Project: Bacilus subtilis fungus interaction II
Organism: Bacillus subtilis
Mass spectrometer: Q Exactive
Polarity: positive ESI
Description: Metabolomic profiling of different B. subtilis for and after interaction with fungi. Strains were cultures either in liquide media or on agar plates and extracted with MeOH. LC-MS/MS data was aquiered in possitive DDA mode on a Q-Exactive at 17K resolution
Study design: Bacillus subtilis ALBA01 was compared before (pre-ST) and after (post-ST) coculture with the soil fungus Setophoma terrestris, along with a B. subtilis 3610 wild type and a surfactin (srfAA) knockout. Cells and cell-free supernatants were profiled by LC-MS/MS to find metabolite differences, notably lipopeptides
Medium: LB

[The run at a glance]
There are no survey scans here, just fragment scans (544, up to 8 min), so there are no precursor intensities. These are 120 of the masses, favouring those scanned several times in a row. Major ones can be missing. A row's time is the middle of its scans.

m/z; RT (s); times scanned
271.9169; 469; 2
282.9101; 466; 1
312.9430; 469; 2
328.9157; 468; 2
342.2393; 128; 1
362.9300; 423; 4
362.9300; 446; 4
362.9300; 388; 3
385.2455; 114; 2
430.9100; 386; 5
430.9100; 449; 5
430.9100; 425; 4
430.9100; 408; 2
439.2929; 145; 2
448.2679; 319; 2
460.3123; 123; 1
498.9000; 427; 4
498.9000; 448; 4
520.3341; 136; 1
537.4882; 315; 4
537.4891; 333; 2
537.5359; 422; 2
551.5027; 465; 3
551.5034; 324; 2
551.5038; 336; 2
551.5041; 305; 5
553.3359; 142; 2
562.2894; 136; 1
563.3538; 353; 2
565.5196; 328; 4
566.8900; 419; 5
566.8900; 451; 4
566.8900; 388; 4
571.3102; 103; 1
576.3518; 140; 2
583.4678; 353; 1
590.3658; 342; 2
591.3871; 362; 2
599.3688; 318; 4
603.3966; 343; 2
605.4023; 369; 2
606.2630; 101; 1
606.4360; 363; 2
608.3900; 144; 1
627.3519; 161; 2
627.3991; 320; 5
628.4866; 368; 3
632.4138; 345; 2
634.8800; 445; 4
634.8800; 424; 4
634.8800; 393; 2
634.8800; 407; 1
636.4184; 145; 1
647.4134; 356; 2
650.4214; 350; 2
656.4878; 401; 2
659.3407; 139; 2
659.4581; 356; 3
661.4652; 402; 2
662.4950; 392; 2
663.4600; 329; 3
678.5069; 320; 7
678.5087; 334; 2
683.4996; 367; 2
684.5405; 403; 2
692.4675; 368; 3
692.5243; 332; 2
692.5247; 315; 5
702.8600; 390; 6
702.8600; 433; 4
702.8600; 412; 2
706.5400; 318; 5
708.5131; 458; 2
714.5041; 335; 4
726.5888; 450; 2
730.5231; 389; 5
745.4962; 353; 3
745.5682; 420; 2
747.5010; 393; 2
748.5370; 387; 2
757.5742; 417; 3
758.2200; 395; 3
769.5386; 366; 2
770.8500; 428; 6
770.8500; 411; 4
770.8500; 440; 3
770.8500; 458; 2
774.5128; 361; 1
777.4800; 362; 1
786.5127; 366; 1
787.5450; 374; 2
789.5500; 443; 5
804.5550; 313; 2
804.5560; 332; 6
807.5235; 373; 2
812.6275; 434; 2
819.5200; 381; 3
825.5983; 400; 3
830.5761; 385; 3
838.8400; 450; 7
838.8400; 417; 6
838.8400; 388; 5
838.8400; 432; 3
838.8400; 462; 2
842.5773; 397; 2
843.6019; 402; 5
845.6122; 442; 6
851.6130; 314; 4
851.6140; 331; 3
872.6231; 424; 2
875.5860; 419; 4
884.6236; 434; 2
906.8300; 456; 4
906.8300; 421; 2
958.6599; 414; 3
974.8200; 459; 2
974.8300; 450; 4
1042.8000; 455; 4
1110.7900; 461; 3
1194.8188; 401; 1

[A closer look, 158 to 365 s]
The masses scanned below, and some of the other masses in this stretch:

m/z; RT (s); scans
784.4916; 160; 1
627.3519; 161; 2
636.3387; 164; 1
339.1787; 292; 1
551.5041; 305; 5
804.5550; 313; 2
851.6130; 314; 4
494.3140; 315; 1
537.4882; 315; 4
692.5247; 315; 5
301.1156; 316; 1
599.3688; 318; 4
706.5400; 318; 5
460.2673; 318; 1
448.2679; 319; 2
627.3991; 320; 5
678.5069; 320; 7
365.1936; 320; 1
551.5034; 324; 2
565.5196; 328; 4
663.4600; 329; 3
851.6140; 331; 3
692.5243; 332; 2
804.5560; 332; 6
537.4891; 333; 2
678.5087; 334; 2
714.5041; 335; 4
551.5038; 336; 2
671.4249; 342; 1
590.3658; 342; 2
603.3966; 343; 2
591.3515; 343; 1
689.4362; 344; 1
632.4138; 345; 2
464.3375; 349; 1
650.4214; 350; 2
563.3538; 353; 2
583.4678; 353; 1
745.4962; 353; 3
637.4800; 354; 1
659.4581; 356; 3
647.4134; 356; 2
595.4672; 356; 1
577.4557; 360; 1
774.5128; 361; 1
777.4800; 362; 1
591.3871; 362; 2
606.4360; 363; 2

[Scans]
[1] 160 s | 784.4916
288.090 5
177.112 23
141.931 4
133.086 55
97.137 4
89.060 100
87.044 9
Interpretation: Likely HO-PEG17-OH, OCCOCCOCCOCCOCCOCCOCCOCCOCCOCCOCCOCCOCCOCCOCCOCCOCCO (C34H70O18, [M+NH4]+). Likely class: Organooxygen compounds.
Peak formulas, by exact mass: 177.112 C8H17O4+ (piece *CCOCCOCCOCCO); 133.086 C6H13O3+ (piece *CCOCCOCCO); 89.060 C4H9O2+ (piece *CCOCCO); 87.044 C4H7O2+
Structure candidates for C34H70O18 [M+NH4]+, most likely first: HO-PEG17-OH, OCCOCCOCCOCCOCCOCCOCCOCCOCCOCCOCCOCCOCCOCCOCCOCCOCCO, p=0.87; not listed, p=0.13

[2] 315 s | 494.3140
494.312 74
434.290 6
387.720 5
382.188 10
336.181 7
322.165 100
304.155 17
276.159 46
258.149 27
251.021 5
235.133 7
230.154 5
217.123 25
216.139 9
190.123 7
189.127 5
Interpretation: Candidate ion formulas, none certain: C27H44NO7+, score 0.20.

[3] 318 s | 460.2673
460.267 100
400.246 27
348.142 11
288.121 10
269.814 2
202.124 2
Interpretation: Candidate ion formulas, none certain: C24H39NNaO6+, score 0.20. Mass differences fit C2H4O2 to 400.246.

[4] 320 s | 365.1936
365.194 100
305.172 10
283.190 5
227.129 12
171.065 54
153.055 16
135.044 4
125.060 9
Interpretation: Likely formula C18H30O6 ([M+Na]+, ion C18H30NaO6+).
Peak formulas, by exact mass: 365.194 C18H30NaO6+ (precursor); 305.172 C16H26NaO4+ loss of C2H4O2; 283.190 C16H27O4+ loss of C2H3NaO2; 227.129 C12H19O4+; 171.065 C8H11O4+; 153.055 C8H9O3+; 135.044 C8H7O2+; 125.060 C7H9O2+

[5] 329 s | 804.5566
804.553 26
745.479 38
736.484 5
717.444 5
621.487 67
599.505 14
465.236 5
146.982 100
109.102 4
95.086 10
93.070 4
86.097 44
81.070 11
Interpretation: Tentatively the lipid PC 36:4 (C44H80NO8P, [M+Na]+). A better scan would help confirm this.
Peak formulas, by exact mass: 804.553 C44H80NNaO8P+ (precursor); 745.479 C41H71NaO8P+ loss of C3H9N; 717.444 C39H67NaO8P+ loss of C5H13N; 146.982 C2H5NaO4P+; 109.102 C8H13+; 95.086 C7H11+; 93.070 C7H9+; 86.097 C5H12N+; 81.070 C6H9+

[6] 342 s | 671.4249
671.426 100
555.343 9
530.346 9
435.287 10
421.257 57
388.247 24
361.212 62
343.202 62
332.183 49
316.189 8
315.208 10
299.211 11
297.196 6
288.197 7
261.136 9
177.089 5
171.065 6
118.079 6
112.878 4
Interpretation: Candidate ion formulas, none certain: C36H60N2NaO8+, score 0.16.

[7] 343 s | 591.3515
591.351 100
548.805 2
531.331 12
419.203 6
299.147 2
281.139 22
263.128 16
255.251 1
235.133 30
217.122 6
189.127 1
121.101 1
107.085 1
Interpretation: Candidate ion formulas, none certain: C31H52NaO9+, score 0.46. Mass differences fit C2H4O2 to 531.331.

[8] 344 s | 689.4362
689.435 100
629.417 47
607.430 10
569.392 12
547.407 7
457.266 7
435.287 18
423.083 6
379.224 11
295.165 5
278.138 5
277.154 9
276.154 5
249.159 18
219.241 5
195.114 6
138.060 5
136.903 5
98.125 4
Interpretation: Tentative composition C36H62N2NaO9+.
Peak formulas, by exact mass: 689.435 C36H62N2NaO9+ (precursor); 569.392 C32H54N2NaO5+; 547.407 C30H56N2NaO5+; 295.165 C15H23N2O4+; 249.159 C14H21N2O2+

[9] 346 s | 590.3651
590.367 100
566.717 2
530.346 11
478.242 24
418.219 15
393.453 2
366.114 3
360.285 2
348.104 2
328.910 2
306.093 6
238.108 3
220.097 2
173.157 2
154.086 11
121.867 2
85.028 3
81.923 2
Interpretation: Mass differences fit C2H4O2 to 530.346. Fragments with one fitting formula: 85.028 C4H5O2+.

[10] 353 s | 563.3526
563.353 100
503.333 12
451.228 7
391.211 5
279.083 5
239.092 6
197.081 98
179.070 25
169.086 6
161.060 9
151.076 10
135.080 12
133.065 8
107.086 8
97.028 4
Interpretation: Candidate ion formulas, none certain: C31H51N2O5S+, score 0.43; C27H51N2O10+, score 0.17. Mass differences fit C2H4O2 to 503.333. Fragments with one fitting formula: 107.086 C8H11+.

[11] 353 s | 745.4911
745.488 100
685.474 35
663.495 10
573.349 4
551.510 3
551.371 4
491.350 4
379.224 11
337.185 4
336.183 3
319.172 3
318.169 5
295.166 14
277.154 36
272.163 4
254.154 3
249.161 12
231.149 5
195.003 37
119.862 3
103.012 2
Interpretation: Candidate ion formulas, none certain: C35H75N2O10P2+, score 0.12.

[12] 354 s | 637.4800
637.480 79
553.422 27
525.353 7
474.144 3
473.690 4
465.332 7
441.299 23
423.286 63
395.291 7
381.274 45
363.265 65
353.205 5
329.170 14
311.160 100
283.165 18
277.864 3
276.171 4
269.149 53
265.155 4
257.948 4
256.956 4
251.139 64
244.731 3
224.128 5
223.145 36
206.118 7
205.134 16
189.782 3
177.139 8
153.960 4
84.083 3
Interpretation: Likely formula C36H64N2O7 ([M+H]+, ion C36H65N2O7+). This ion alone may not settle the call.
Peak formulas, by exact mass: 637.480 C36H65N2O7+ (precursor); 553.422 C31H57N2O6+ loss of C5H8O; 525.353 C28H49N2O7+; 465.332 C26H45N2O5+; 423.286 C23H39N2O5+; 395.291 C22H39N2O4+; 381.274 C21H37N2O4+; 363.265 C21H35N2O3+; 329.170 C15H25N2O6+; 311.160 C15H23N2O5+; 283.165 C14H23N2O4+; 269.149 C13H21N2O4+; 251.139 C13H19N2O3+; 224.128 C12H18NO3+; 223.145 C12H19N2O2+; 206.118 C12H16NO2+; 205.134 C12H17N2O+; 177.139 C11H17N2+

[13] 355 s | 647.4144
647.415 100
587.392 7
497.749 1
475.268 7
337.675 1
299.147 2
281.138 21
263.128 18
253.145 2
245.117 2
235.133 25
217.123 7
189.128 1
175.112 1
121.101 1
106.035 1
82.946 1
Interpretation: Tentative composition C35H60NaO9+.
Peak formulas, by exact mass: 647.415 C35H60NaO9+ (precursor); 587.392 C33H56NaO7+ loss of C2H4O2; 475.268 C25H40NaO7+; 299.147 C13H24NaO6+; 263.128 C15H19O4+; 245.117 C15H17O3+; 235.133 C14H19O3+; 217.123 C14H17O2+; 189.128 C13H17O+; 175.112 C12H15O+; 121.101 C9H13+

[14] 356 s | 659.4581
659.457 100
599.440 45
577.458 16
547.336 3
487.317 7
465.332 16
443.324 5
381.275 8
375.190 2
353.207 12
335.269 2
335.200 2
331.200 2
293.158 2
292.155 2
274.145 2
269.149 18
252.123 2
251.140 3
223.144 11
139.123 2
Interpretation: Tentative composition C36H64N2NaO7+. A better scan would help confirm this.
Peak formulas, by exact mass: 659.457 C36H64N2NaO7+ (precursor); 599.440 C34H60N2NaO5+ loss of C2H4O2; 547.336 C28H48N2NaO7+; 487.317 C26H44N2NaO5+; 443.324 C25H44N2NaO3+; 269.149 C13H21N2O4+; 223.144 C12H19N2O2+

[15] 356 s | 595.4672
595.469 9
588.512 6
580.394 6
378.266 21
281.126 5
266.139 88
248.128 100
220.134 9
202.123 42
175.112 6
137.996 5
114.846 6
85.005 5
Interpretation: Candidate ion formulas, none certain: C34H63N2O6+, score 0.14.

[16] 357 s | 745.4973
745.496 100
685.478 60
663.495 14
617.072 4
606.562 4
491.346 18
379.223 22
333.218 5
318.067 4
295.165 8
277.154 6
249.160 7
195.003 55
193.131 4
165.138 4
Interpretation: Tentative composition C38H75NaO10P+.
Peak formulas, by exact mass: 745.496 C38H75NaO10P+ (precursor); 685.478 C36H71NaO8P+ loss of C2H4O2; 491.346 C24H53NaO6P+; 277.154 C11H27NaO4P+; 195.003 C3H9NaO6P+

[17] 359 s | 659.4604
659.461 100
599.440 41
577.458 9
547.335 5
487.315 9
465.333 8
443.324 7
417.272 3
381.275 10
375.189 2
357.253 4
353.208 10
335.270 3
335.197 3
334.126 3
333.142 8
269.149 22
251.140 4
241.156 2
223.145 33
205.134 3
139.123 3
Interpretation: Tentative composition C36H64N2NaO7+.
Peak formulas, by exact mass: 659.461 C36H64N2NaO7+ (precursor); 599.440 C34H60N2NaO5+ loss of C2H4O2; 547.335 C28H48N2NaO7+; 487.315 C26H44N2NaO5+; 443.324 C25H44N2NaO3+; 417.272 C22H38N2NaO4+; 375.189 C18H28N2NaO5+; 334.126 C15H21NNaO6+; 333.142 C15H22N2NaO5+; 269.149 C13H21N2O4+; 223.145 C12H19N2O2+; 205.134 C12H17N2O+; 139.123 C8H15N2+

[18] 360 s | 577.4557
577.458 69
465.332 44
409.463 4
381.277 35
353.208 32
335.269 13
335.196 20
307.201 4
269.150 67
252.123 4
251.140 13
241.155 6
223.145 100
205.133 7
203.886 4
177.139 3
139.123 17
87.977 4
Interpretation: Candidate ion formulas, none certain: C34H61N2O5+, score 0.14. Fragments with one fitting formula: 139.123 C8H15N2+.

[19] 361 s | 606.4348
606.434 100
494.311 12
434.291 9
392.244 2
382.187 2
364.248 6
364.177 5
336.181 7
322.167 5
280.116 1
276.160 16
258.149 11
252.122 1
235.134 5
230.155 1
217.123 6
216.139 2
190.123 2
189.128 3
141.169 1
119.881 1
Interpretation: Candidate ion formulas, none certain: C35H60NO7+, score 0.26.

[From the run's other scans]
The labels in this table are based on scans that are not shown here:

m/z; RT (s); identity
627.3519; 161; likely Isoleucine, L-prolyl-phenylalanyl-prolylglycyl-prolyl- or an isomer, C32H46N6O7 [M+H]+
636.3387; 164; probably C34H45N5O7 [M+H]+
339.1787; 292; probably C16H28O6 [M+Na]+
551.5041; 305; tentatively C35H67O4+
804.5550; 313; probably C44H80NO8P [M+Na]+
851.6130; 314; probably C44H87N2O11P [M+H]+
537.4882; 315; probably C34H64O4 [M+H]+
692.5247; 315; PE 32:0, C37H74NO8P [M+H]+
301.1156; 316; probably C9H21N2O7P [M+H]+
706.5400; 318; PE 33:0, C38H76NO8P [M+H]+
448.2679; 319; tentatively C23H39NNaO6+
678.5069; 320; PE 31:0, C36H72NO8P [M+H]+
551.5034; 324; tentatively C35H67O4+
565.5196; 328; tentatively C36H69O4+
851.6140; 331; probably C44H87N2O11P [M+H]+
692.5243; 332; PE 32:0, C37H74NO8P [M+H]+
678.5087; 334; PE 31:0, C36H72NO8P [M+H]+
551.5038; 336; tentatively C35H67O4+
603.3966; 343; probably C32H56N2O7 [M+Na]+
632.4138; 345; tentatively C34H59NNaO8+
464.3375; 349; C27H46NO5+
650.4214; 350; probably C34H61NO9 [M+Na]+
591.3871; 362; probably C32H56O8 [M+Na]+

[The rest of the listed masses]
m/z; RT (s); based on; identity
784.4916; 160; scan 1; likely HO-PEG17-OH, C34H70O18 [M+NH4]+, usually a lab contaminant
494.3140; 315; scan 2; unassigned
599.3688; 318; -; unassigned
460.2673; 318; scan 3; unassigned
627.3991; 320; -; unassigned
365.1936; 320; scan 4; probably C18H30O6 [M+Na]+
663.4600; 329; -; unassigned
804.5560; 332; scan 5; tentatively PC 36:4, C44H80NO8P [M+Na]+
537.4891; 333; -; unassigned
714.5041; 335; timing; probably [M+Na]+ of the molecule that gives 692.5243 (PE 32:0)
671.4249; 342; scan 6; unassigned
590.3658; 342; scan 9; unassigned
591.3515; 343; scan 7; unassigned
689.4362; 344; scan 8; tentatively C36H62N2NaO9+
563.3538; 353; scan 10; unassigned
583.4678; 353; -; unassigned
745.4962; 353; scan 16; tentatively C38H75NaO10P+
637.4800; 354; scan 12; probably C36H64N2O7 [M+H]+
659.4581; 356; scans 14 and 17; tentatively C36H64N2NaO7+
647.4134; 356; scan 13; tentatively C35H60NaO9+
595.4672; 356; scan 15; unassigned
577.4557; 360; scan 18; unassigned
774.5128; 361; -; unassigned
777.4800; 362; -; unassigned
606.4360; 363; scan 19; unassigned

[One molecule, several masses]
- At 332 s, 2 masses probably come from one molecule, PE 32:0 (C37H74NO8P): 692.5243 [M+H]+ and 714.5041 [M+Na]+.